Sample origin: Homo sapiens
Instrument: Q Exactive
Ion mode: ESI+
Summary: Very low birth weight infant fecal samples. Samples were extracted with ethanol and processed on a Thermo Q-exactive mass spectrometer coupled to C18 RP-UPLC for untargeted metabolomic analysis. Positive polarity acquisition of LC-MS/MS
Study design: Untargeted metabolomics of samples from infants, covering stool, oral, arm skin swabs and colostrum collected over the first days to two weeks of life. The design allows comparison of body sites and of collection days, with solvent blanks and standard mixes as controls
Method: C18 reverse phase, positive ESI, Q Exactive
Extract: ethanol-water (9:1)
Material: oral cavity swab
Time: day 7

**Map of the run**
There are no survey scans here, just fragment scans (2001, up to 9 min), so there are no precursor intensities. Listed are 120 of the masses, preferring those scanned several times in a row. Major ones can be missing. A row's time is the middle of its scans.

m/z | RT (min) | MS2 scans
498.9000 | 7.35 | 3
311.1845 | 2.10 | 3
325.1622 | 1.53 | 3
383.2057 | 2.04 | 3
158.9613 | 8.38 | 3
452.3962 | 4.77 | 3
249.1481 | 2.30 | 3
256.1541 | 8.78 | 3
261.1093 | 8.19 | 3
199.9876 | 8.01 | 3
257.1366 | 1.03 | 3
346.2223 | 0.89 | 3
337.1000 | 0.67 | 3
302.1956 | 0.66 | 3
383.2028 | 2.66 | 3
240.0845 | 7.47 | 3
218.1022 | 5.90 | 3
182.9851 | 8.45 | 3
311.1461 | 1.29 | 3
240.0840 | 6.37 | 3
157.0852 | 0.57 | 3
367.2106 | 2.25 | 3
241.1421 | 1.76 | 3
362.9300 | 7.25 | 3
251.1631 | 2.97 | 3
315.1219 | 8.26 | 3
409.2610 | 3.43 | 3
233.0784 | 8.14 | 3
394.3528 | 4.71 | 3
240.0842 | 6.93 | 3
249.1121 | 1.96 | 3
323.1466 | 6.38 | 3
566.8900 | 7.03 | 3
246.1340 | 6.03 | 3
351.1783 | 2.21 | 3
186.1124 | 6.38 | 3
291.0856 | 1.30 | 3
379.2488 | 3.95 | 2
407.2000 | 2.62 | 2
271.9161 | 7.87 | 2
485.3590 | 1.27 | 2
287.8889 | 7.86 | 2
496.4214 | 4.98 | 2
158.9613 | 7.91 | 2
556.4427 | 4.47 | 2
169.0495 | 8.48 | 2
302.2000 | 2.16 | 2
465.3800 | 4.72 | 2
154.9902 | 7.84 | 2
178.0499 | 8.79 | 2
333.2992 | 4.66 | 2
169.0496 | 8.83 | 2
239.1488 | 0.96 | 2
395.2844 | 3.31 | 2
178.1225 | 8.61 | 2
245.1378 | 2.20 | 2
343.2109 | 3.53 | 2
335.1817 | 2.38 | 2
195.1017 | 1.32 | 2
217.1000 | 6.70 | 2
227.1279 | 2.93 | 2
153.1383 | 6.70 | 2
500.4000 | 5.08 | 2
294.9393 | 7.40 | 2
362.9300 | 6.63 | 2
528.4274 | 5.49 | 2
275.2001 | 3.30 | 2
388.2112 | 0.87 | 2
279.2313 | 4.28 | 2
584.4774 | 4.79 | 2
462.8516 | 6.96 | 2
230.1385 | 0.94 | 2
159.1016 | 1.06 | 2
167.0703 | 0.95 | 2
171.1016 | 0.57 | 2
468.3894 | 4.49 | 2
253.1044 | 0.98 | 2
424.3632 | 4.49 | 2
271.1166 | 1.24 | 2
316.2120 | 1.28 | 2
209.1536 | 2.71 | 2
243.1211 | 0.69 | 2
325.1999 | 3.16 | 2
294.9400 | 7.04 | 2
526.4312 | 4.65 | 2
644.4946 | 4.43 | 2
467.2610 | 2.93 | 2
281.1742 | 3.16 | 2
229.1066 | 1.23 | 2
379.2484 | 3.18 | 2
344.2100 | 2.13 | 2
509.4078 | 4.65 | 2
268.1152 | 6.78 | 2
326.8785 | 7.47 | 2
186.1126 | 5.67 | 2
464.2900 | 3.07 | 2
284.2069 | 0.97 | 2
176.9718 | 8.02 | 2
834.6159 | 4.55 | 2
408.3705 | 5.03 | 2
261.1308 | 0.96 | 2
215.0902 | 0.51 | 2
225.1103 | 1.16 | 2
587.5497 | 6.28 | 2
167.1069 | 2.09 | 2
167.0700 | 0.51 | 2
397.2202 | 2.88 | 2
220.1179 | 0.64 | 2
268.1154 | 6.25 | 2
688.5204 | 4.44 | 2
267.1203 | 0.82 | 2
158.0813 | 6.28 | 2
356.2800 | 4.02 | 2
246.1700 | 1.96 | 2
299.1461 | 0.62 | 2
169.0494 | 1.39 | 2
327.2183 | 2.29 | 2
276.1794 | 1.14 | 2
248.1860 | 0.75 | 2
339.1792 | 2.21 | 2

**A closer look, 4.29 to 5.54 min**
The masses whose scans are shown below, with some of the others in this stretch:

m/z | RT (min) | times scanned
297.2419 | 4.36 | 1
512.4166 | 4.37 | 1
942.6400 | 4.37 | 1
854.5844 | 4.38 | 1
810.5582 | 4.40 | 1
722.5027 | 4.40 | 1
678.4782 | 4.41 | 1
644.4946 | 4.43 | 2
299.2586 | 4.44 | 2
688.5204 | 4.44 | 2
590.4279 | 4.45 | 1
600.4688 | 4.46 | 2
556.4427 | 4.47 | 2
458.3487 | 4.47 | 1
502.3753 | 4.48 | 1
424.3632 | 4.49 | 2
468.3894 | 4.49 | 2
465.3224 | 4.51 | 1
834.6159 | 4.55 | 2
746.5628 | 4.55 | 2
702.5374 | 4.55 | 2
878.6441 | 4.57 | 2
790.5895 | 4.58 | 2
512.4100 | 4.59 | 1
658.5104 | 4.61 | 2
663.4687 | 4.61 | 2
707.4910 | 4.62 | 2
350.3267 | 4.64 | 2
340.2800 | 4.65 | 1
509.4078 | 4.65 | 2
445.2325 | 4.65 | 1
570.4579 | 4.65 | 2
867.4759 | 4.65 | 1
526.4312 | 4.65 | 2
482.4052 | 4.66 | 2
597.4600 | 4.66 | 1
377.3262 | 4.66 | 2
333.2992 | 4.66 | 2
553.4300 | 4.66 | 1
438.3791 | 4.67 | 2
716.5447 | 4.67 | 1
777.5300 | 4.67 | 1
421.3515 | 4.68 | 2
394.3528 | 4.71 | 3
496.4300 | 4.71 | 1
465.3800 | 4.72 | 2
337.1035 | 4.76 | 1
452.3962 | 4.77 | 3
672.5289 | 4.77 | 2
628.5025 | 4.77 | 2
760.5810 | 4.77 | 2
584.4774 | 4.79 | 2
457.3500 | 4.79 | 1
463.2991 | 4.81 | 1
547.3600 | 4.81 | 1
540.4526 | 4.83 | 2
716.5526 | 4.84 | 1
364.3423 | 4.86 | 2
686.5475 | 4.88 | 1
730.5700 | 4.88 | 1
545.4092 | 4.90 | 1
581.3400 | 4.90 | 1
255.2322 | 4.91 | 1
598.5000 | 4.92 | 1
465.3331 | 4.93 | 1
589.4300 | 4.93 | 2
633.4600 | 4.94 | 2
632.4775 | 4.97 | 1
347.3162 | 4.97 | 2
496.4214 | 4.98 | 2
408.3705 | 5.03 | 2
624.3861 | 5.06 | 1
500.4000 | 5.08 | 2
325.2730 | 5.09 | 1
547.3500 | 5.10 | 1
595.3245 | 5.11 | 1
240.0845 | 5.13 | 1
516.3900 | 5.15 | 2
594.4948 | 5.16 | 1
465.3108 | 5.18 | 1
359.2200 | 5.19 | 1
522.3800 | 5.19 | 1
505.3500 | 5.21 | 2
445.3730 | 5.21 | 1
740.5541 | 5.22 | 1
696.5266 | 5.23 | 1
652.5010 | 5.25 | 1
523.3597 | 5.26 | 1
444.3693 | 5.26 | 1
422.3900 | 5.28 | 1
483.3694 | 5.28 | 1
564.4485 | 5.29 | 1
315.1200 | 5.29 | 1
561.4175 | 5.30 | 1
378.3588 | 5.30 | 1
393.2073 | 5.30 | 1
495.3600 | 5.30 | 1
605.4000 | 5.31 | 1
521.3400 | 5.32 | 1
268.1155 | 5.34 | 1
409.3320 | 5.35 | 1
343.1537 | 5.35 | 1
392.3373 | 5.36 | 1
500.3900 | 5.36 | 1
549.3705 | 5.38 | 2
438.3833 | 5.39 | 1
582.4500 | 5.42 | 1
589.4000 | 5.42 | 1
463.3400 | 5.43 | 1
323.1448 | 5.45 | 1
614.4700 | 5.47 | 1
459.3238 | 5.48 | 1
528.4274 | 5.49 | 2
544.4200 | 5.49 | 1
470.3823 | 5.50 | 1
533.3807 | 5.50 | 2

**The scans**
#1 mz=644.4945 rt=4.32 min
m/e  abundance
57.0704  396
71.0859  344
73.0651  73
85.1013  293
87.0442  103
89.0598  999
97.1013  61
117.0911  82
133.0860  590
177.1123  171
Tentatively CCCCCCCCCCCCOCCOCCOCCOCCOCCOCCOCCOCCOCCOCCO or a related isomer (C32H66O11, [M+NH4]+). Confidence 0.54. Class: Organooxygen compounds.
Annotated peaks: m/z 177.1123 C8H17O4+ | m/z 117.0911 C6H13O2+ | m/z 97.1013 C7H13+ | m/z 89.0598 C4H9O2+ | m/z 87.0442 C4H7O2+ | m/z 85.1013 C6H13+ | m/z 73.0651 C4H9O+ | m/z 71.0859 C5H11+ | m/z 57.0704 C4H9+

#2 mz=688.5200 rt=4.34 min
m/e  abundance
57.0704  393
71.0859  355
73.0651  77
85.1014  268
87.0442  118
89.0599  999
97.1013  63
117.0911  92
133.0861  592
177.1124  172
Tentatively CCCCCCCCCCCCOCCOCCOCCOCCOCCOCCOCCOCCOCCOCCOCCO or a related isomer (C34H70O12, [M+NH4]+). Confidence 0.56. Class: Organooxygen compounds.
Annotated peaks: m/z 177.1124 C8H17O4+ | m/z 117.0911 C6H13O2+ | m/z 97.1013 C7H13+ | m/z 89.0599 C4H9O2+ | m/z 87.0442 C4H7O2+ | m/z 85.1014 C6H13+ | m/z 73.0651 C4H9O+ | m/z 71.0859 C5H11+ | m/z 57.0704 C4H9+

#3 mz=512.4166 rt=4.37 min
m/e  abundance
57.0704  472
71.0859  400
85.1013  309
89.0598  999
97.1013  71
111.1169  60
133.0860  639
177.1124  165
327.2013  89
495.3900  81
Tentatively Dodecylheptaglycol, CCCCCCCCCCCCOCCOCCOCCOCCOCCOCCOCCO or a related isomer (C26H54O8, [M+NH4]+). Confidence 0.54. Class: Organooxygen compounds.
Annotated peaks: m/z 495.3900 C26H55O8+ | m/z 327.2013 C14H31O8+ | m/z 177.1124 C8H17O4+ | m/z 111.1169 C8H15+ | m/z 97.1013 C7H13+ | m/z 89.0598 C4H9O2+ | m/z 85.1013 C6H13+ | m/z 71.0859 C5H11+ | m/z 57.0704 C4H9+

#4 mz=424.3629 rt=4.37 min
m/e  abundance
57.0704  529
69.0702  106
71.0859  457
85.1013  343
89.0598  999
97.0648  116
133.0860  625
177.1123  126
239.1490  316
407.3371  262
Tentatively Laureth-5, CCCCCCCCCCCCOCCOCCOCCOCCOCCO or a related isomer (C22H46O6, [M+NH4]+). Confidence 0.67. Class: Organooxygen compounds.
Annotated peaks: m/z 407.3371 C22H47O6+ | m/z 239.1490 C10H23O6+ | m/z 97.0648 C6H9O+ | m/z 85.1013 C6H13+ | m/z 71.0859 C5H11+ | m/z 69.0702 C5H9+ | m/z 57.0704 C4H9+

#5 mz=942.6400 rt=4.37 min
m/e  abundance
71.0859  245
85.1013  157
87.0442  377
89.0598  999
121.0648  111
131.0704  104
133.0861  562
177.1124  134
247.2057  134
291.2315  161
Tentatively CCCCCCCCCc1ccc(OCCOCCOCCOCCOCCOCCOCCOCCOCCOCCOCCOCCOCCOCCOCCOCCO)cc1 or a related isomer (C47H88O17, [M+NH4]+). Confidence 0.52.
Annotated peaks: m/z 291.2315 C19H31O2+ | m/z 247.2057 C17H27O+ | m/z 177.1124 C8H17O4+ | m/z 131.0704 C6H11O3+ | m/z 121.0648 C8H9O+ | m/z 89.0598 C4H9O2+ | m/z 87.0442 C4H7O2+ | m/z 85.1013 C6H13+ | m/z 71.0859 C5H11+
Structure candidates for C47H88O17 [M+NH4]+, most likely first: CCCCCCCCCc1ccc(OCCOCCOCCOCCOCCOCCOCCOCCOCCOCCOCCOCCOCCOCCOCCOCCO)cc1 (0.37) | CCCCCCC(C)(C)c1ccc(OCCOCCOCCOCCOCCOCCOCCOCCOCCOCCOCCOCCOCCOCCOCCOCCO)cc1 (0.07) | CCCCCC(C)(CC)c1ccc(OCCOCCOCCOCCOCCOCCOCCOCCOCCOCCOCCOCCOCCOCCOCCOCCO)cc1 (0.06) | CCCC(C)(CC(C)C)c1ccc(OCCOCCOCCOCCOCCOCCOCCOCCOCCOCCOCCOCCOCCOCCOCCOCCO)cc1 (0.06) | none of these (0.44)

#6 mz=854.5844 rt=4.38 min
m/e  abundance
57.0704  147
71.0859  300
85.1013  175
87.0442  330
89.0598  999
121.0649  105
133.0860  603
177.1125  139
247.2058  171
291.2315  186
Tentatively CCCCCCCCCc1ccc(OCCOCCOCCOCCOCCOCCOCCOCCOCCOCCOCCOCCOCCOCCO)cc1 or a related isomer (C43H80O15, [M+NH4]+). Confidence 0.52. Class: Phenol ethers.
Annotated peaks: m/z 291.2315 C19H31O2+ | m/z 247.2058 C17H27O+ | m/z 177.1125 C8H17O4+ | m/z 121.0649 C8H9O+ | m/z 89.0598 C4H9O2+ | m/z 87.0442 C4H7O2+ | m/z 85.1013 C6H13+ | m/z 71.0859 C5H11+ | m/z 57.0704 C4H9+
Structure candidates for C43H80O15 [M+NH4]+, most likely first: CCCCCCCCCc1ccc(OCCOCCOCCOCCOCCOCCOCCOCCOCCOCCOCCOCCOCCOCCO)cc1 (0.33) | CCC(C)CCC(CC)c1ccc(OCCOCCOCCOCCOCCOCCOCCOCCOCCOCCOCCOCCOCCOCCO)cc1 (0.06) | CCCCCCC(C)(C)c1ccc(OCCOCCOCCOCCOCCOCCOCCOCCOCCOCCOCCOCCOCCOCCO)cc1 (0.04) | none of these (0.57)

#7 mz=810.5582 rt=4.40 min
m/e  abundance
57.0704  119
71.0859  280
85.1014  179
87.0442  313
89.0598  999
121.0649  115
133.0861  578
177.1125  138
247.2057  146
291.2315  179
Tentatively CCCCCCCCCc1ccc(OCCOCCOCCOCCOCCOCCOCCOCCOCCOCCOCCOCCOCCO)cc1 or a related isomer (C41H76O14, [M+NH4]+). Confidence 0.52.
Annotated peaks: m/z 291.2315 C19H31O2+ | m/z 247.2057 C17H27O+ | m/z 177.1125 C8H17O4+ | m/z 121.0649 C8H9O+ | m/z 89.0598 C4H9O2+ | m/z 87.0442 C4H7O2+ | m/z 85.1014 C6H13+ | m/z 71.0859 C5H11+ | m/z 57.0704 C4H9+
Structure candidates for C41H76O14 [M+NH4]+, most likely first: CCCCCCCCCc1ccc(OCCOCCOCCOCCOCCOCCOCCOCCOCCOCCOCCOCCOCCO)cc1 (0.23) | CCCCCCC(C)(C)c1ccc(OCCOCCOCCOCCOCCOCCOCCOCCOCCOCCOCCOCCOCCO)cc1 (0.05) | CCC(C)CCC(CC)c1ccc(OCCOCCOCCOCCOCCOCCOCCOCCOCCOCCOCCOCCOCCO)cc1 (0.05) | CCCCCC(C)(CC)c1ccc(OCCOCCOCCOCCOCCOCCOCCOCCOCCOCCOCCOCCOCCO)cc1 (0.03) | none of these (0.64)

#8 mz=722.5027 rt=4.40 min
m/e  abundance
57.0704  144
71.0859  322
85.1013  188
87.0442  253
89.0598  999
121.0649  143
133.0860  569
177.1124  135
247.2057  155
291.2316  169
Tentatively CCCCCCCCCc1ccc(OCCOCCOCCOCCOCCOCCOCCOCCOCCOCCOCCO)cc1 or a related isomer (C37H68O12, [M+NH4]+). Confidence 0.53. Class: Phenol ethers.
Annotated peaks: m/z 291.2316 C19H31O2+ | m/z 247.2057 C17H27O+ | m/z 177.1124 C8H17O4+ | m/z 121.0649 C8H9O+ | m/z 89.0598 C4H9O2+ | m/z 87.0442 C4H7O2+ | m/z 85.1013 C6H13+ | m/z 71.0859 C5H11+ | m/z 57.0704 C4H9+
Structure candidates for C37H68O12 [M+NH4]+, most likely first: CCCCCCCCCc1ccc(OCCOCCOCCOCCOCCOCCOCCOCCOCCOCCOCCO)cc1 (0.37) | CCCCCCC(C)(C)c1ccc(OCCOCCOCCOCCOCCOCCOCCOCCOCCOCCOCCO)cc1 (0.11) | CCC(C)CCC(CC)c1ccc(OCCOCCOCCOCCOCCOCCOCCOCCOCCOCCOCCO)cc1 (0.06) | none of these (0.46)

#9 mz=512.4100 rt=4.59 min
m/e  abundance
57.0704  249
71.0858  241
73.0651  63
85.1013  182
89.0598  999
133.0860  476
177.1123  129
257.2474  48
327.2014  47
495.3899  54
Formula C33H50O3 ([M+NH4]+), rings plus double bonds: 9. No structure assigned.
Annotated peaks: m/z 257.2474 C16H33O2+ | m/z 85.1013 C6H13+ | m/z 73.0651 C4H9O+ | m/z 71.0858 C5H11+ | m/z 57.0704 C4H9+

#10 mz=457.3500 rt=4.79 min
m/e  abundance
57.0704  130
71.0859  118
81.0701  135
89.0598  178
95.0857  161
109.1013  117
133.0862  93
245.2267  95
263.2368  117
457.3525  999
Candidate ion formulas, none certain: C26H49O6+, score 0.39. Fragments with one fitting formula: 109.1013 C8H13+, 95.0857 C7H11+, 89.0598 C4H9O2+, 81.0701 C6H9+, 71.0859 C5H11+, 57.0704 C4H9+. Often a marker: 89.0598 (polyethylene glycol unit); isomers are possible.

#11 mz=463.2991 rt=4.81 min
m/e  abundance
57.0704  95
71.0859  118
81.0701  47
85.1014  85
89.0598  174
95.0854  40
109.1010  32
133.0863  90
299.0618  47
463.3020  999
Ion formula probably C25H44NaO6+. Another ion of the same compound would help confirm this. Confidence 0.51.
Annotated peaks: m/z 463.3020 precursor | m/z 109.1010 C8H13+ | m/z 95.0854 C7H11+ | m/z 85.1014 C6H13+ | m/z 81.0701 C6H9+ | m/z 71.0859 C5H11+ | m/z 57.0704 C4H9+

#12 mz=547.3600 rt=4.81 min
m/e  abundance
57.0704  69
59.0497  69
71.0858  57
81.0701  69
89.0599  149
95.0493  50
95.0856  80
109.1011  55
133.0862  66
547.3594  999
Ion C27H56KO8+, likely [M+K]+ of C27H56O8; structure open. Another ion of the same compound would help confirm this. Confidence 0.82.
Annotated peaks: m/z 547.3594 precursor | m/z 109.1011 C8H13+ | m/z 95.0856 C7H11+ | m/z 95.0493 C6H7O+ | m/z 81.0701 C6H9+ | m/z 71.0858 C5H11+ | m/z 59.0497 C3H7O+ | m/z 57.0704 C4H9+

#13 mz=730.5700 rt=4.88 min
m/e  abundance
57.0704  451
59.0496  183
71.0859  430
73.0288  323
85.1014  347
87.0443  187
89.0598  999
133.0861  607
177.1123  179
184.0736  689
The ion is best explained as C41H81NO7P+.
Annotated peaks: m/z 184.0736 C5H15NO4P+ | m/z 87.0443 C4H7O2+ | m/z 85.1014 C6H13+ | m/z 73.0288 C3H5O2+ | m/z 71.0859 C5H11+ | m/z 59.0496 C3H7O+ | m/z 57.0704 C4H9+

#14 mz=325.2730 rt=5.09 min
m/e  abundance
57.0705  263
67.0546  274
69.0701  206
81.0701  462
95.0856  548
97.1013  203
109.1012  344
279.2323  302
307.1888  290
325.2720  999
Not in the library, but it fragments like FOH 18:2 offset by +58.0055 = +C2H2O2. So [M+H]+ of C20H36O3. The formula is firmer than the structure.
Annotated peaks: m/z 325.2720 precursor | m/z 109.1012 C8H13+ | m/z 97.1013 C7H13+ | m/z 95.0856 C7H11+ | m/z 81.0701 C6H9+ | m/z 69.0701 C5H9+ | m/z 67.0546 C5H7+ | m/z 57.0705 C4H9+

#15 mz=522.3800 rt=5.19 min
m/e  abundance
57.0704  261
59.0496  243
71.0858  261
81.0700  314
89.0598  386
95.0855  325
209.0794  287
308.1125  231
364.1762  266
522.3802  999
Candidate ion formulas, none certain: C30H52NO6+, score 0.20. Fragments with one fitting formula: 95.0855 C7H11+, 89.0598 C4H9O2+, 81.0700 C6H9+, 71.0858 C5H11+, 59.0496 C3H7O+, 57.0704 C4H9+. Often a marker: 89.0598 (polyethylene glycol unit); isomers are possible.

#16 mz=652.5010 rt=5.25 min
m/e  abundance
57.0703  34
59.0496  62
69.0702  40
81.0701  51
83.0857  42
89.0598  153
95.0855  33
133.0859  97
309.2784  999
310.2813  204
Tentatively CCCCCCCCC=CCCCCCCCC(=O)OCCOCCOCCOCCOCCOCCOCCOCCO or a related isomer (C34H66O10, [M+NH4]+). Confidence 0.59. Class: Fatty Acyls.
Annotated peaks: m/z 309.2784 C20H37O2+ | m/z 83.0857 C6H11+ | m/z 81.0701 C6H9+ | m/z 59.0496 C3H7O+

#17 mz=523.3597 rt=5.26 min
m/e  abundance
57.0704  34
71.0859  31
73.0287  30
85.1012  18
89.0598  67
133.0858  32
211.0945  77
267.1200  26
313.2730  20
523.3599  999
Ion formula probably C28H52NaO7+.
Annotated peaks: m/z 523.3599 precursor | m/z 313.2730 C19H37O3+ | m/z 267.1200 C12H20NaO5+ | m/z 211.0945 C9H16NaO4+ | m/z 85.1012 C6H13+ | m/z 73.0287 C3H5O2+ | m/z 71.0859 C5H11+ | m/z 57.0704 C4H9+

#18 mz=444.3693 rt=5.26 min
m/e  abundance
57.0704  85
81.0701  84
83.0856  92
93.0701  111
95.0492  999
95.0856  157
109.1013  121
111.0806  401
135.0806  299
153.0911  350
Ion formula probably C25H50NO5+. Confidence 0.69.
Annotated peaks: m/z 153.0911 C9H13O2+ | m/z 111.0806 C7H11O+ | m/z 109.1013 C8H13+ | m/z 95.0856 C7H11+ | m/z 95.0492 C6H7O+ | m/z 93.0701 C7H9+ | m/z 83.0856 C6H11+ | m/z 81.0701 C6H9+ | m/z 57.0704 C4H9+

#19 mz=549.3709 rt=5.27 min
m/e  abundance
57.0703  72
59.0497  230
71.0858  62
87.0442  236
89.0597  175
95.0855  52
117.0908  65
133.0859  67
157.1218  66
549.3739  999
Fragments with one fitting formula: 95.0855 C7H11+, 89.0597 C4H9O2+, 87.0442 C4H7O2+, 71.0858 C5H11+, 59.0497 C3H7O+, 57.0703 C4H9+. Often a marker: 89.0597 (polyethylene glycol unit); isomers are possible.

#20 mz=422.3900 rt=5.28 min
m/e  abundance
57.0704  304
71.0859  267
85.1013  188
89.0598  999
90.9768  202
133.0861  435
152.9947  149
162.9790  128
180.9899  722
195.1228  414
Fragments with one fitting formula: 89.0598 C4H9O2+, 85.1013 C6H13+, 71.0859 C5H11+, 57.0704 C4H9+. Often a marker: 89.0598 (polyethylene glycol unit); isomers are possible.

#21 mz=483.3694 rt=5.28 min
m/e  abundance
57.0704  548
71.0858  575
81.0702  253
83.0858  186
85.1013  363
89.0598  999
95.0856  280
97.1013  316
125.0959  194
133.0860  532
Ion formula probably C28H51O6+. Another ion of the same compound would help confirm this. Confidence 0.58.
Annotated peaks: m/z 97.1013 C7H13+ | m/z 95.0856 C7H11+ | m/z 85.1013 C6H13+ | m/z 83.0858 C6H11+ | m/z 81.0702 C6H9+ | m/z 71.0858 C5H11+ | m/z 57.0704 C4H9+

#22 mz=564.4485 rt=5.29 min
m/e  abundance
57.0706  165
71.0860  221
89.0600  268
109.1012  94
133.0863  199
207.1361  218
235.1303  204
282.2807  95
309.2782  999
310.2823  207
Tentatively CCCCCCCCC=CCCCCCCCC(=O)OCCOCCOCCOCCOCCOCCO or a related isomer (C30H58O8, [M+NH4]+). A better scan would help confirm this. Confidence 0.50.
Annotated peaks: m/z 309.2782 C20H37O2+ | m/z 282.2807 C18H36NO+ | m/z 109.1012 C8H13+ | m/z 71.0860 C5H11+ | m/z 57.0706 C4H9+

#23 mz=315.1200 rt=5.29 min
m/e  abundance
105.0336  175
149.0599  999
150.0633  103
[M+H]+ of C18H18O5, probably Diethylene glycol dibenzoate, O=C(OCCOCCOC(=O)c1ccccc1)c1ccccc1. Confidence 0.84.
Annotated peaks: m/z 149.0599 C9H9O2+ (piece *CCOC(=O)c1ccccc1) | m/z 105.0336 C7H5O+ benzoyl
Structure candidates for C18H18O5 [M+H]+, most likely first: Diethylene glycol dibenzoate, O=C(OCCOCCOC(=O)c1ccccc1)c1ccccc1 (0.84) | none of these (0.16)

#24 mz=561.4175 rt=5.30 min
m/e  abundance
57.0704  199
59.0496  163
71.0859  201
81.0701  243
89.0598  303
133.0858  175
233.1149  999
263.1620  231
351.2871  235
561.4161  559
Fragments with one fitting formula: 89.0598 C4H9O2+, 81.0701 C6H9+, 71.0859 C5H11+, 59.0496 C3H7O+, 57.0704 C4H9+. Often a marker: 89.0598 (polyethylene glycol unit); isomers are possible.

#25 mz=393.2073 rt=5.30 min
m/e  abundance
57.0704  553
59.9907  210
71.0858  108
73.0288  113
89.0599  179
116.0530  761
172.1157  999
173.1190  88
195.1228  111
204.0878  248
Ion C18H37N2OS3+, likely [M+H]+ of C18H36N2OS3; structure open. A better scan would help confirm this. Confidence 0.80.
Annotated peaks: m/z 204.0878 C9H18NS2+ | m/z 172.1157 C9H18NS+ | m/z 116.0530 C5H10NS+ | m/z 71.0858 C5H11+ | m/z 59.9907 CH2NS+ | m/z 57.0704 C4H9+
Structure candidates for C18H36N2OS3 [M+H]+, most likely first: CCCCN(CCCC)C(=O)SSC(=S)N(CCCC)CCCC (in silico) (0.12) | none of these (0.88)

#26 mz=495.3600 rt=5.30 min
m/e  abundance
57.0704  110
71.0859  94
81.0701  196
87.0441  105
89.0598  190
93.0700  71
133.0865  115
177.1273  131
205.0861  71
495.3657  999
Fragments with one fitting formula: 93.0700 C7H9+, 89.0598 C4H9O2+, 87.0441 C4H7O2+, 81.0701 C6H9+, 71.0859 C5H11+, 57.0704 C4H9+. Often a marker: 89.0598 (polyethylene glycol unit); isomers are possible.

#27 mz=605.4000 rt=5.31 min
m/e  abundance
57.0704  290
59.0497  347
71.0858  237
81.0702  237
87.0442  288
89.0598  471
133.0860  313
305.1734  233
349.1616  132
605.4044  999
Ion formula probably C33H58NaO8+. A better scan would help confirm this. Confidence 0.73.
Annotated peaks: m/z 605.4044 precursor | m/z 349.1616 C17H26NaO6+ | m/z 87.0442 C4H7O2+ | m/z 81.0702 C6H9+ | m/z 71.0858 C5H11+ | m/z 59.0497 C3H7O+ | m/z 57.0704 C4H9+

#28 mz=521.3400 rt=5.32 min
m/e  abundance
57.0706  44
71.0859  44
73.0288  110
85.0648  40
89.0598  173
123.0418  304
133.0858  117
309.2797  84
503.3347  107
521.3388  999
Fragments with one fitting formula: 89.0598 C4H9O2+, 73.0288 C3H5O2+, 71.0859 C5H11+, 57.0706 C4H9+. Often a marker: 89.0598 (polyethylene glycol unit); isomers are possible.

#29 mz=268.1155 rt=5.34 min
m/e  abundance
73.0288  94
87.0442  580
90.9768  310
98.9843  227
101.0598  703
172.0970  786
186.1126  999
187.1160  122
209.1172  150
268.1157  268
Ion formula probably C11H19NNaO5+. Another ion of the same compound would help confirm this. Confidence 0.76.
Annotated peaks: m/z 268.1157 precursor | m/z 186.1126 C9H16NO3+ | m/z 172.0970 C8H14NO3+ | m/z 101.0598 C5H9O2+ | m/z 87.0442 C4H7O2+ | m/z 73.0288 C3H5O2+

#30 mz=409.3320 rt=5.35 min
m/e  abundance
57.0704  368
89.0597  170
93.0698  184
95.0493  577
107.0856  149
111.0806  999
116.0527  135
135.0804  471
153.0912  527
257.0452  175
Ion C25H45O4+, likely [M+H]+ of C25H44O4; structure open. Confidence 0.76.
Annotated peaks: m/z 153.0912 C9H13O2+ | m/z 111.0806 C7H11O+ | m/z 107.0856 C8H11+ | m/z 95.0493 C6H7O+ | m/z 93.0698 C7H9+ | m/z 57.0704 C4H9+

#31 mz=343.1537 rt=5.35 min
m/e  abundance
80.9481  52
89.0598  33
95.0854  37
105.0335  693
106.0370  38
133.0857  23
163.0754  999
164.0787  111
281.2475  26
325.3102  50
[M+H]+ of C20H22O5; best candidate, uncertain: Di(propylene glycol) dibenzoate, CC(COCC(C)OC(=O)c1ccccc1)OC(=O)c1ccccc1. Confidence 0.60. Class: Benzene and substituted derivatives.
Annotated peaks: m/z 163.0754 C10H11O2+ | m/z 105.0335 C7H5O+
Structure candidates for C20H22O5 [M+H]+, most likely first: Di(propylene glycol) dibenzoate, CC(COCC(C)OC(=O)c1ccccc1)OC(=O)c1ccccc1 (0.60) | 2-(2-benzoyloxypropoxy)propyl benzoate, CC(COC(=O)c1ccccc1)OCC(C)OC(=O)c1ccccc1 (0.11) | 3-(3-benzoyloxypropoxy)propyl benzoate, O=C(OCCCOCCCOC(=O)c1ccccc1)c1ccccc1 (0.10) | 2-(1-benzoyloxypropan-2-yloxy)propyl benzoate, CC(COC(=O)c1ccccc1)OC(C)COC(=O)c1ccccc1 (0.09) | none of these (0.10)

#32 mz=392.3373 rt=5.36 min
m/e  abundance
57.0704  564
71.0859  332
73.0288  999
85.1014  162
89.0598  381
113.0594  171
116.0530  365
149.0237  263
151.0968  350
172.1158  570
Ion C21H46NO5+, likely [M+NH4]+ of C21H42O5; structure open. Confidence 0.75.
Annotated peaks: m/z 151.0968 C6H15O4+ | m/z 113.0594 C6H9O2+ | m/z 85.1014 C6H13+ | m/z 73.0288 C3H5O2+ | m/z 71.0859 C5H11+ | m/z 57.0704 C4H9+
Structure candidates for C21H42O5 [M+NH4]+, most likely first: CCCCCCCCCCCCCCOCCOCCOCCOC=O (in silico) (0.17) | none of these (0.83)

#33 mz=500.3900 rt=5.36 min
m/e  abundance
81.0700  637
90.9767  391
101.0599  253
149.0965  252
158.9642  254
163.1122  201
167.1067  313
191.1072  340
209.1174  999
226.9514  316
Ion C28H54NO6+, likely [M+NH4]+ of C28H50O6; structure open. Confidence 0.90.
Annotated peaks: m/z 209.1174 C12H17O3+ | m/z 191.1072 C12H15O2+ | m/z 167.1067 C10H15O2+ | m/z 163.1122 C11H15O+ | m/z 101.0599 C5H9O2+ | m/z 81.0700 C6H9+

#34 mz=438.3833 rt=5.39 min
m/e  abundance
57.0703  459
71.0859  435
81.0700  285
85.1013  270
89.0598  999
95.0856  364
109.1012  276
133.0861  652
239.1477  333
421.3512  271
Fragments with one fitting formula: 109.1012 C8H13+, 95.0856 C7H11+, 89.0598 C4H9O2+, 85.1013 C6H13+, 81.0700 C6H9+, 71.0859 C5H11+, 57.0703 C4H9+. Often a marker: 89.0598 (polyethylene glycol unit); isomers are possible.

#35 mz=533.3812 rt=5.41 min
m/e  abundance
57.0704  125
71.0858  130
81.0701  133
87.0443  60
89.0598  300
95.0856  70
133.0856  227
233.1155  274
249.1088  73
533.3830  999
Ion formula probably C30H54NaO6+. Confidence 0.59.
Annotated peaks: m/z 533.3830 precursor | m/z 249.1088 C12H18NaO4+ | m/z 233.1155 C12H18NaO3+ | m/z 95.0856 C7H11+ | m/z 87.0443 C4H7O2+ | m/z 81.0701 C6H9+ | m/z 71.0858 C5H11+ | m/z 57.0704 C4H9+

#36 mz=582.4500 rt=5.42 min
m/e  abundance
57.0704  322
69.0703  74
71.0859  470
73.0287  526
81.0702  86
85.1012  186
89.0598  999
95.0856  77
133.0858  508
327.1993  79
Fragments with one fitting formula: 95.0856 C7H11+, 89.0598 C4H9O2+, 85.1012 C6H13+, 81.0702 C6H9+, 73.0287 C3H5O2+, 71.0859 C5H11+, 69.0703 C5H9+, 57.0704 C4H9+. Often a marker: 89.0598 (polyethylene glycol unit); isomers are possible.

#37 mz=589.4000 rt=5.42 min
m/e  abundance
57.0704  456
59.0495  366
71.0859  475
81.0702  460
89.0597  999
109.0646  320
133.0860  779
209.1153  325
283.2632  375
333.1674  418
Fragments with one fitting formula: 89.0597 C4H9O2+, 81.0702 C6H9+, 71.0859 C5H11+, 59.0495 C3H7O+, 57.0704 C4H9+. Often a marker: 89.0597 (polyethylene glycol unit); isomers are possible.

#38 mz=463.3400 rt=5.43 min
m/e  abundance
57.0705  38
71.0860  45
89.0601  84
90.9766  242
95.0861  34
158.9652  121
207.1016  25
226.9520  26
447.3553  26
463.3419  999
Fragments with one fitting formula: 95.0861 C7H11+, 89.0601 C4H9O2+, 71.0860 C5H11+, 57.0705 C4H9+. Often a marker: 89.0601 (polyethylene glycol unit); isomers are possible.

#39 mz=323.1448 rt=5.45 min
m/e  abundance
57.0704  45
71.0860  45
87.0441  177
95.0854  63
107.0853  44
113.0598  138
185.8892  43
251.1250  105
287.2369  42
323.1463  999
Ion formula probably C15H24NaO6+. A better scan would help confirm this. Confidence 0.73.
Annotated peaks: m/z 323.1463 precursor | m/z 251.1250 C12H20NaO4+ | m/z 113.0598 C6H9O2+ | m/z 107.0853 C8H11+ | m/z 95.0854 C7H11+ | m/z 87.0441 C4H7O2+ | m/z 71.0860 C5H11+ | m/z 57.0704 C4H9+

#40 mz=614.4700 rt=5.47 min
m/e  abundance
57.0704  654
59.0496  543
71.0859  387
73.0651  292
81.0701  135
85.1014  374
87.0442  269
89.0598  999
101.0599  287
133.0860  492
Fragments with one fitting formula: 89.0598 C4H9O2+, 87.0442 C4H7O2+, 85.1014 C6H13+, 81.0701 C6H9+, 73.0651 C4H9O+, 71.0859 C5H11+, 59.0496 C3H7O+, 57.0704 C4H9+. Often a marker: 89.0598 (polyethylene glycol unit); isomers are possible.

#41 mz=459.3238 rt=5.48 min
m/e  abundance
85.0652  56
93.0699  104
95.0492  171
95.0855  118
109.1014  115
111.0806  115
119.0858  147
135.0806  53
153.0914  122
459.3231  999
Candidate ion formulas, none certain: C32H43O2+, score 0.23; C24H47N2O4S+, score 0.11; C25H48O5P+, score 0.10. Fragments with one fitting formula: 119.0858 C9H11+, 109.1014 C8H13+, 95.0855 C7H11+, 93.0699 C7H9+, 85.0652 C5H9O+.

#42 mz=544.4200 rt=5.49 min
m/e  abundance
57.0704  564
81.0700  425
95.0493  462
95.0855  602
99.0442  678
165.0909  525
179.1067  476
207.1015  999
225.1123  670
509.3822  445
Ion C30H58NO7+, likely [M+NH4]+ of C30H54O7; structure open. Confidence 0.82.
Annotated peaks: m/z 509.3822 C30H53O6+ | m/z 225.1123 C12H17O4+ | m/z 207.1015 C12H15O3+ | m/z 179.1067 C11H15O2+ | m/z 165.0909 C10H13O2+ | m/z 99.0442 C5H7O2+ | m/z 95.0855 C7H11+ | m/z 95.0493 C6H7O+ | m/z 81.0700 C6H9+ | m/z 57.0704 C4H9+

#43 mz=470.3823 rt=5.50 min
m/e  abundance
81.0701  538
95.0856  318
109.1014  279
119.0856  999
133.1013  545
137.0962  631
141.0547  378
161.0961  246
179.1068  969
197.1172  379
Ion formula probably C27H52NO5+. Another ion of the same compound would help confirm this. Confidence 0.72.
Annotated peaks: m/z 197.1172 C11H17O3+ | m/z 179.1068 C11H15O2+ | m/z 161.0961 C11H13O+ | m/z 141.0547 C7H9O3+ | m/z 137.0962 C9H13O+ | m/z 119.0856 C9H11+ | m/z 109.1014 C8H13+ | m/z 95.0856 C7H11+ | m/z 81.0701 C6H9+

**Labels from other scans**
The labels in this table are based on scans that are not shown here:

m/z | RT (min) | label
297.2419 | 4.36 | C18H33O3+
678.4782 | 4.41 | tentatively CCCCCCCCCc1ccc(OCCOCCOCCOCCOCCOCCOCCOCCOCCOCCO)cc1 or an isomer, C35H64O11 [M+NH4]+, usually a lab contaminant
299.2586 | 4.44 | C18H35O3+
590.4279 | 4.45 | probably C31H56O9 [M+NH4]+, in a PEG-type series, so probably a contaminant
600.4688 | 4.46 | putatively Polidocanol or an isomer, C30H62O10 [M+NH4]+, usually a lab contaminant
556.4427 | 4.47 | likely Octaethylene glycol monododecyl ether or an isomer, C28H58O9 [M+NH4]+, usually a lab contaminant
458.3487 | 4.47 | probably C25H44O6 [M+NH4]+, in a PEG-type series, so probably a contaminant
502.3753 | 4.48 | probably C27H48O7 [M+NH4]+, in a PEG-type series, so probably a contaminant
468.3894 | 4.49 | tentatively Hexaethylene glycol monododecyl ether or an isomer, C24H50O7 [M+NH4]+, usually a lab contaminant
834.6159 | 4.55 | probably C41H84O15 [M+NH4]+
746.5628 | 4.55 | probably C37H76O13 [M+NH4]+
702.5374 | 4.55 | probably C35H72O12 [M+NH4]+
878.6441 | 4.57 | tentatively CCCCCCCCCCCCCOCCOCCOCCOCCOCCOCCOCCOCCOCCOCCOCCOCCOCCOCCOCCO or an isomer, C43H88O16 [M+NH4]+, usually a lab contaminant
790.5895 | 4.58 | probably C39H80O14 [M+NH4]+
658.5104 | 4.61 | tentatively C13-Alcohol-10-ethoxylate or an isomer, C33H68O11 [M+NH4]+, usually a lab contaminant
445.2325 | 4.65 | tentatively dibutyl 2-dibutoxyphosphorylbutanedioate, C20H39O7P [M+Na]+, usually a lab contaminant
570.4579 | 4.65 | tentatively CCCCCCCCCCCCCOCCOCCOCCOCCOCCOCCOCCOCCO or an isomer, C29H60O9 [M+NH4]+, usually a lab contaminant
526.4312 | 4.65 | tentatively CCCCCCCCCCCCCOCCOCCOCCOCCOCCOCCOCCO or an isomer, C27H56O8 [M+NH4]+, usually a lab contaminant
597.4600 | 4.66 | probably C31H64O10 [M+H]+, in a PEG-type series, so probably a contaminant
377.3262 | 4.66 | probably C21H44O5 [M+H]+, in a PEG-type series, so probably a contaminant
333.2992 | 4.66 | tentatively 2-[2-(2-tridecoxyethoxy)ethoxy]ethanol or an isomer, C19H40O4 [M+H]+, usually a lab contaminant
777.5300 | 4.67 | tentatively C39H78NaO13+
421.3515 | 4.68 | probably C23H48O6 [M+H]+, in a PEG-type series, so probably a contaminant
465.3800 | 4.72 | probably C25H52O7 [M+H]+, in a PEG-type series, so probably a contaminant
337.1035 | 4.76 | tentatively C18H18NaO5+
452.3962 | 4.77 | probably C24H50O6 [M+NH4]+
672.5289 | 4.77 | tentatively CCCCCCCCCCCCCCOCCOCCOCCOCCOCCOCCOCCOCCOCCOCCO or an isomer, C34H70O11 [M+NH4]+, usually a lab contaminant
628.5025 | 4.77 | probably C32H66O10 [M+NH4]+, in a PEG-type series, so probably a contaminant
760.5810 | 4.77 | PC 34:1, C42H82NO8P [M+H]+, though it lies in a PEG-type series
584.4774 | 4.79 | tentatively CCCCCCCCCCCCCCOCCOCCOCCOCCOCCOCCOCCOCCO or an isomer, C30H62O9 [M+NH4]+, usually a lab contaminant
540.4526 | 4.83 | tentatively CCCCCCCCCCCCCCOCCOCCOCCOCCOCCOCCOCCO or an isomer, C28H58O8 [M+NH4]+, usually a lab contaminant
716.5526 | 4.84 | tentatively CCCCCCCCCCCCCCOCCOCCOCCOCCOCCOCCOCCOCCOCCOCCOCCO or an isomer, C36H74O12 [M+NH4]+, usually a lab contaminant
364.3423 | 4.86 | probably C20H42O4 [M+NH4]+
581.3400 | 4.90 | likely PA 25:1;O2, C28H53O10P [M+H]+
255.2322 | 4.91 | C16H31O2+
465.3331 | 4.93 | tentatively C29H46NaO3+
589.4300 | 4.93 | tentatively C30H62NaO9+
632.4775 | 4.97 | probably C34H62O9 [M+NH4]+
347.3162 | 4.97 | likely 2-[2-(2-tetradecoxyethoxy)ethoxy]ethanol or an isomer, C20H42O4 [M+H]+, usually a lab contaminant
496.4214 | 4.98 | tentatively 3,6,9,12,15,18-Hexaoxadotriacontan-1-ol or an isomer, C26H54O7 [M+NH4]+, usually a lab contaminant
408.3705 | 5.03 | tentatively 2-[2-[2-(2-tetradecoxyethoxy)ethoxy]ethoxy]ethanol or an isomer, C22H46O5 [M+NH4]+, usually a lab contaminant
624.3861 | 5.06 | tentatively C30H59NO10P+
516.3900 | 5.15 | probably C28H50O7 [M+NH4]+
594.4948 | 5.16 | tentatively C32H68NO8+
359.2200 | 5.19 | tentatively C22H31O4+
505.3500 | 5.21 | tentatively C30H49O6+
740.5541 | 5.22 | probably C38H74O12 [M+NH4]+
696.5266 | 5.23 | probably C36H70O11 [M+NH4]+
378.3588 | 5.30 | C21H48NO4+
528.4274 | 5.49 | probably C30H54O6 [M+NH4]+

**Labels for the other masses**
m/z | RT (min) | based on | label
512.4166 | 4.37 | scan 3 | tentatively Dodecylheptaglycol or an isomer, C26H54O8 [M+NH4]+, usually a lab contaminant
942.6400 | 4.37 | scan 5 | tentatively CCCCCCCCCc1ccc(OCCOCCOCCOCCOCCOCCOCCOCCOCCOCCOCCOCCOCCOCCOCCOCCO)cc1 or an isomer, C47H88O17 [M+NH4]+, usually a lab contaminant
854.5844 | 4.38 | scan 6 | tentatively CCCCCCCCCc1ccc(OCCOCCOCCOCCOCCOCCOCCOCCOCCOCCOCCOCCOCCOCCO)cc1 or an isomer, C43H80O15 [M+NH4]+, usually a lab contaminant
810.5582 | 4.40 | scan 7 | tentatively CCCCCCCCCc1ccc(OCCOCCOCCOCCOCCOCCOCCOCCOCCOCCOCCOCCOCCO)cc1 or an isomer, C41H76O14 [M+NH4]+, usually a lab contaminant
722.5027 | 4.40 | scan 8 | tentatively CCCCCCCCCc1ccc(OCCOCCOCCOCCOCCOCCOCCOCCOCCOCCOCCO)cc1 or an isomer, C37H68O12 [M+NH4]+, usually a lab contaminant
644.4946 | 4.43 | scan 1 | tentatively CCCCCCCCCCCCOCCOCCOCCOCCOCCOCCOCCOCCOCCOCCO or an isomer, C32H66O11 [M+NH4]+, usually a lab contaminant
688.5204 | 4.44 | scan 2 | tentatively CCCCCCCCCCCCOCCOCCOCCOCCOCCOCCOCCOCCOCCOCCOCCO or an isomer, C34H70O12 [M+NH4]+, usually a lab contaminant
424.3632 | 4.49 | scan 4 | tentatively Laureth-5 or an isomer, C22H46O6 [M+NH4]+, usually a lab contaminant
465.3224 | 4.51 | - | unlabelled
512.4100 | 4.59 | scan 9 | probably C33H50O3 [M+NH4]+
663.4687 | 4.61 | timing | probably [M+Na]+ of the molecule that gives 658.5104 (tentatively C13-Alcohol-10-ethoxylate or an isomer), usually a lab contaminant
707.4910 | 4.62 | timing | probably [M+Na]+ of the molecule that gives 702.5374 (C35H72O12)
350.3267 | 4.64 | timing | probably [M+NH4]+ of the molecule that gives 333.2992 (tentatively 2-[2-(2-tridecoxyethoxy)ethoxy]ethanol or an isomer), usually a lab contaminant
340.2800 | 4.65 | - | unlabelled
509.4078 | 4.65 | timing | probably [M+H]+ of the molecule that gives 526.4312 (tentatively CCCCCCCCCCCCCOCCOCCOCCOCCOCCOCCOCCO or an isomer), usually a lab contaminant
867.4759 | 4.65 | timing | probably [2M+Na]+ of the molecule that gives 445.2325 (tentatively dibutyl 2-dibutoxyphosphorylbutanedioate), usually a lab contaminant
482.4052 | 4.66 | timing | probably [M+NH4]+ of the molecule that gives 465.3800 (C25H52O7), in a PEG-type series, so probably a contaminant
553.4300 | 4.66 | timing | probably [M+H]+ of the molecule that gives 570.4579 (tentatively CCCCCCCCCCCCCOCCOCCOCCOCCOCCOCCOCCOCCO or an isomer), usually a lab contaminant
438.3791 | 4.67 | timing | probably [M+NH4]+ of the molecule that gives 421.3515 (C23H48O6), in a PEG-type series, so probably a contaminant
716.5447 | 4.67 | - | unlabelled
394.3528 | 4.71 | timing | probably [M+NH4]+ of the molecule that gives 377.3262 (C21H44O5), in a PEG-type series, so probably a contaminant
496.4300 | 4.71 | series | likely a PEG-type polymer or detergent, one of a series with steps of C2H4O
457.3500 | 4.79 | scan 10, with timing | probably [M+Na]+ of the molecule that gives 452.3962 (C24H50O6)
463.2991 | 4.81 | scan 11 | tentatively C25H44NaO6+
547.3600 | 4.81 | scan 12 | probably C27H56O8 [M+K]+
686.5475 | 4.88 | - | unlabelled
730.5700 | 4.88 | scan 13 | C41H81NO7P+
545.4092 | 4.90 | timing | probably [M+Na]+ of the molecule that gives 540.4526 (tentatively CCCCCCCCCCCCCCOCCOCCOCCOCCOCCOCCOCCO or an isomer), usually a lab contaminant
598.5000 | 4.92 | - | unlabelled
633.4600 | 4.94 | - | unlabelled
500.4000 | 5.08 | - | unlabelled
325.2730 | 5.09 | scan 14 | probably C20H36O3 [M+H]+
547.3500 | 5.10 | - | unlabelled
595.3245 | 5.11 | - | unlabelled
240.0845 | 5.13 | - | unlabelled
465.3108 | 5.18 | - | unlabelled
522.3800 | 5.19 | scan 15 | unlabelled
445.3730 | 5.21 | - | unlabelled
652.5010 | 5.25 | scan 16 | tentatively CCCCCCCCC=CCCCCCCCC(=O)OCCOCCOCCOCCOCCOCCOCCOCCO or an isomer, C34H66O10 [M+NH4]+, usually a lab contaminant
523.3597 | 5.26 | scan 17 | tentatively C28H52NaO7+
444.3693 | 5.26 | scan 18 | tentatively C25H50NO5+
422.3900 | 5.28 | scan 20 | unlabelled
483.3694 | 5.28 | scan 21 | tentatively C28H51O6+
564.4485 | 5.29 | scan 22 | tentatively CCCCCCCCC=CCCCCCCCC(=O)OCCOCCOCCOCCOCCOCCO or an isomer, C30H58O8 [M+NH4]+, usually a lab contaminant
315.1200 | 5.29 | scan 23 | likely Diethylene glycol dibenzoate, C18H18O5 [M+H]+, usually a lab contaminant
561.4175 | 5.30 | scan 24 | unlabelled
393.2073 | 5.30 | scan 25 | probably C18H36N2OS3 [M+H]+
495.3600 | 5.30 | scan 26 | unlabelled
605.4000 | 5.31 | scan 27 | tentatively C33H58NaO8+
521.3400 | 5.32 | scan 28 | unlabelled
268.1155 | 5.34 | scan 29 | tentatively C11H19NNaO5+
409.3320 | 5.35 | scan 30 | probably C25H44O4 [M+H]+
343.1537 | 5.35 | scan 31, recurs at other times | tentatively Di(propylene glycol) dibenzoate, C20H22O5 [M+H]+, usually a lab contaminant (perhaps background, or a peak's tail)
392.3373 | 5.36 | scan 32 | probably C21H42O5 [M+NH4]+
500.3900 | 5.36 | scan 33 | probably C28H50O6 [M+NH4]+
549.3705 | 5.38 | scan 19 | unlabelled
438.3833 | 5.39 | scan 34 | unlabelled
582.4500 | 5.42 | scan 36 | unlabelled
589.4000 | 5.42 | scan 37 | unlabelled
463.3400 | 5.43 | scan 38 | unlabelled
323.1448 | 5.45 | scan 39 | tentatively C15H24NaO6+
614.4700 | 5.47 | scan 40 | unlabelled
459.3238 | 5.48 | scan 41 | unlabelled
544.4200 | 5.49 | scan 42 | probably C30H54O7 [M+NH4]+
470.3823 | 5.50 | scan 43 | tentatively C27H52NO5+
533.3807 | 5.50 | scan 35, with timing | probably [M+Na]+ of the molecule that gives 528.4274 (C30H54O6)

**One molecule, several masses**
- At 4.55 min, 2 masses probably come from one molecule, C35H72O12: 702.5374 [M+NH4]+ and 707.4910 [M+Na]+.
- At 4.61 min, 2 masses probably come from one molecule, tentatively C13-Alcohol-10-ethoxylate or an isomer (C33H68O11), usually a lab contaminant: 658.5104 [M+NH4]+ and 663.4687 [M+Na]+.
- At 4.65 min, 2 masses probably come from one molecule, tentatively dibutyl 2-dibutoxyphosphorylbutanedioate (C20H39O7P), usually a lab contaminant: 445.2325 [M+Na]+ and 867.4759 [2M+Na]+.
- At 4.65 min, 2 masses probably come from one molecule, tentatively CCCCCCCCCCCCCOCCOCCOCCOCCOCCOCCOCCOCCO or an isomer (C29H60O9), usually a lab contaminant: 570.4579 [M+NH4]+ and 553.4300 [M+H]+.
- At 4.65 min, 2 masses probably come from one molecule, tentatively CCCCCCCCCCCCCOCCOCCOCCOCCOCCOCCOCCO or an isomer (C27H56O8), usually a lab contaminant: 526.4312 [M+NH4]+ and 509.4078 [M+H]+.
- At 4.66 min, 2 masses probably come from one molecule, C21H44O5, in a PEG-type series, so probably a contaminant: 377.3262 [M+H]+ and 394.3528 [M+NH4]+.
- At 4.66 min, 2 masses probably come from one molecule, tentatively 2-[2-(2-tridecoxyethoxy)ethoxy]ethanol or an isomer (C19H40O4), usually a lab contaminant: 333.2992 [M+H]+ and 350.3267 [M+NH4]+.
- At 4.68 min, 2 masses probably come from one molecule, C23H48O6, in a PEG-type series, so probably a contaminant: 421.3515 [M+H]+ and 438.3791 [M+NH4]+.
- At 4.72 min, 2 masses probably come from one molecule, C25H52O7, in a PEG-type series, so probably a contaminant: 465.3800 [M+H]+ and 482.4052 [M+NH4]+.
- At 4.77 min, 2 masses probably come from one molecule, C24H50O6: 452.3962 [M+NH4]+ and 457.3500 [M+Na]+.
- At 4.83 min, 2 masses probably come from one molecule, tentatively CCCCCCCCCCCCCCOCCOCCOCCOCCOCCOCCOCCO or an isomer (C28H58O8), usually a lab contaminant: 540.4526 [M+NH4]+ and 545.4092 [M+Na]+.
- At 5.49 min, 2 masses probably come from one molecule, C30H54O6: 528.4274 [M+NH4]+ and 533.3807 [M+Na]+.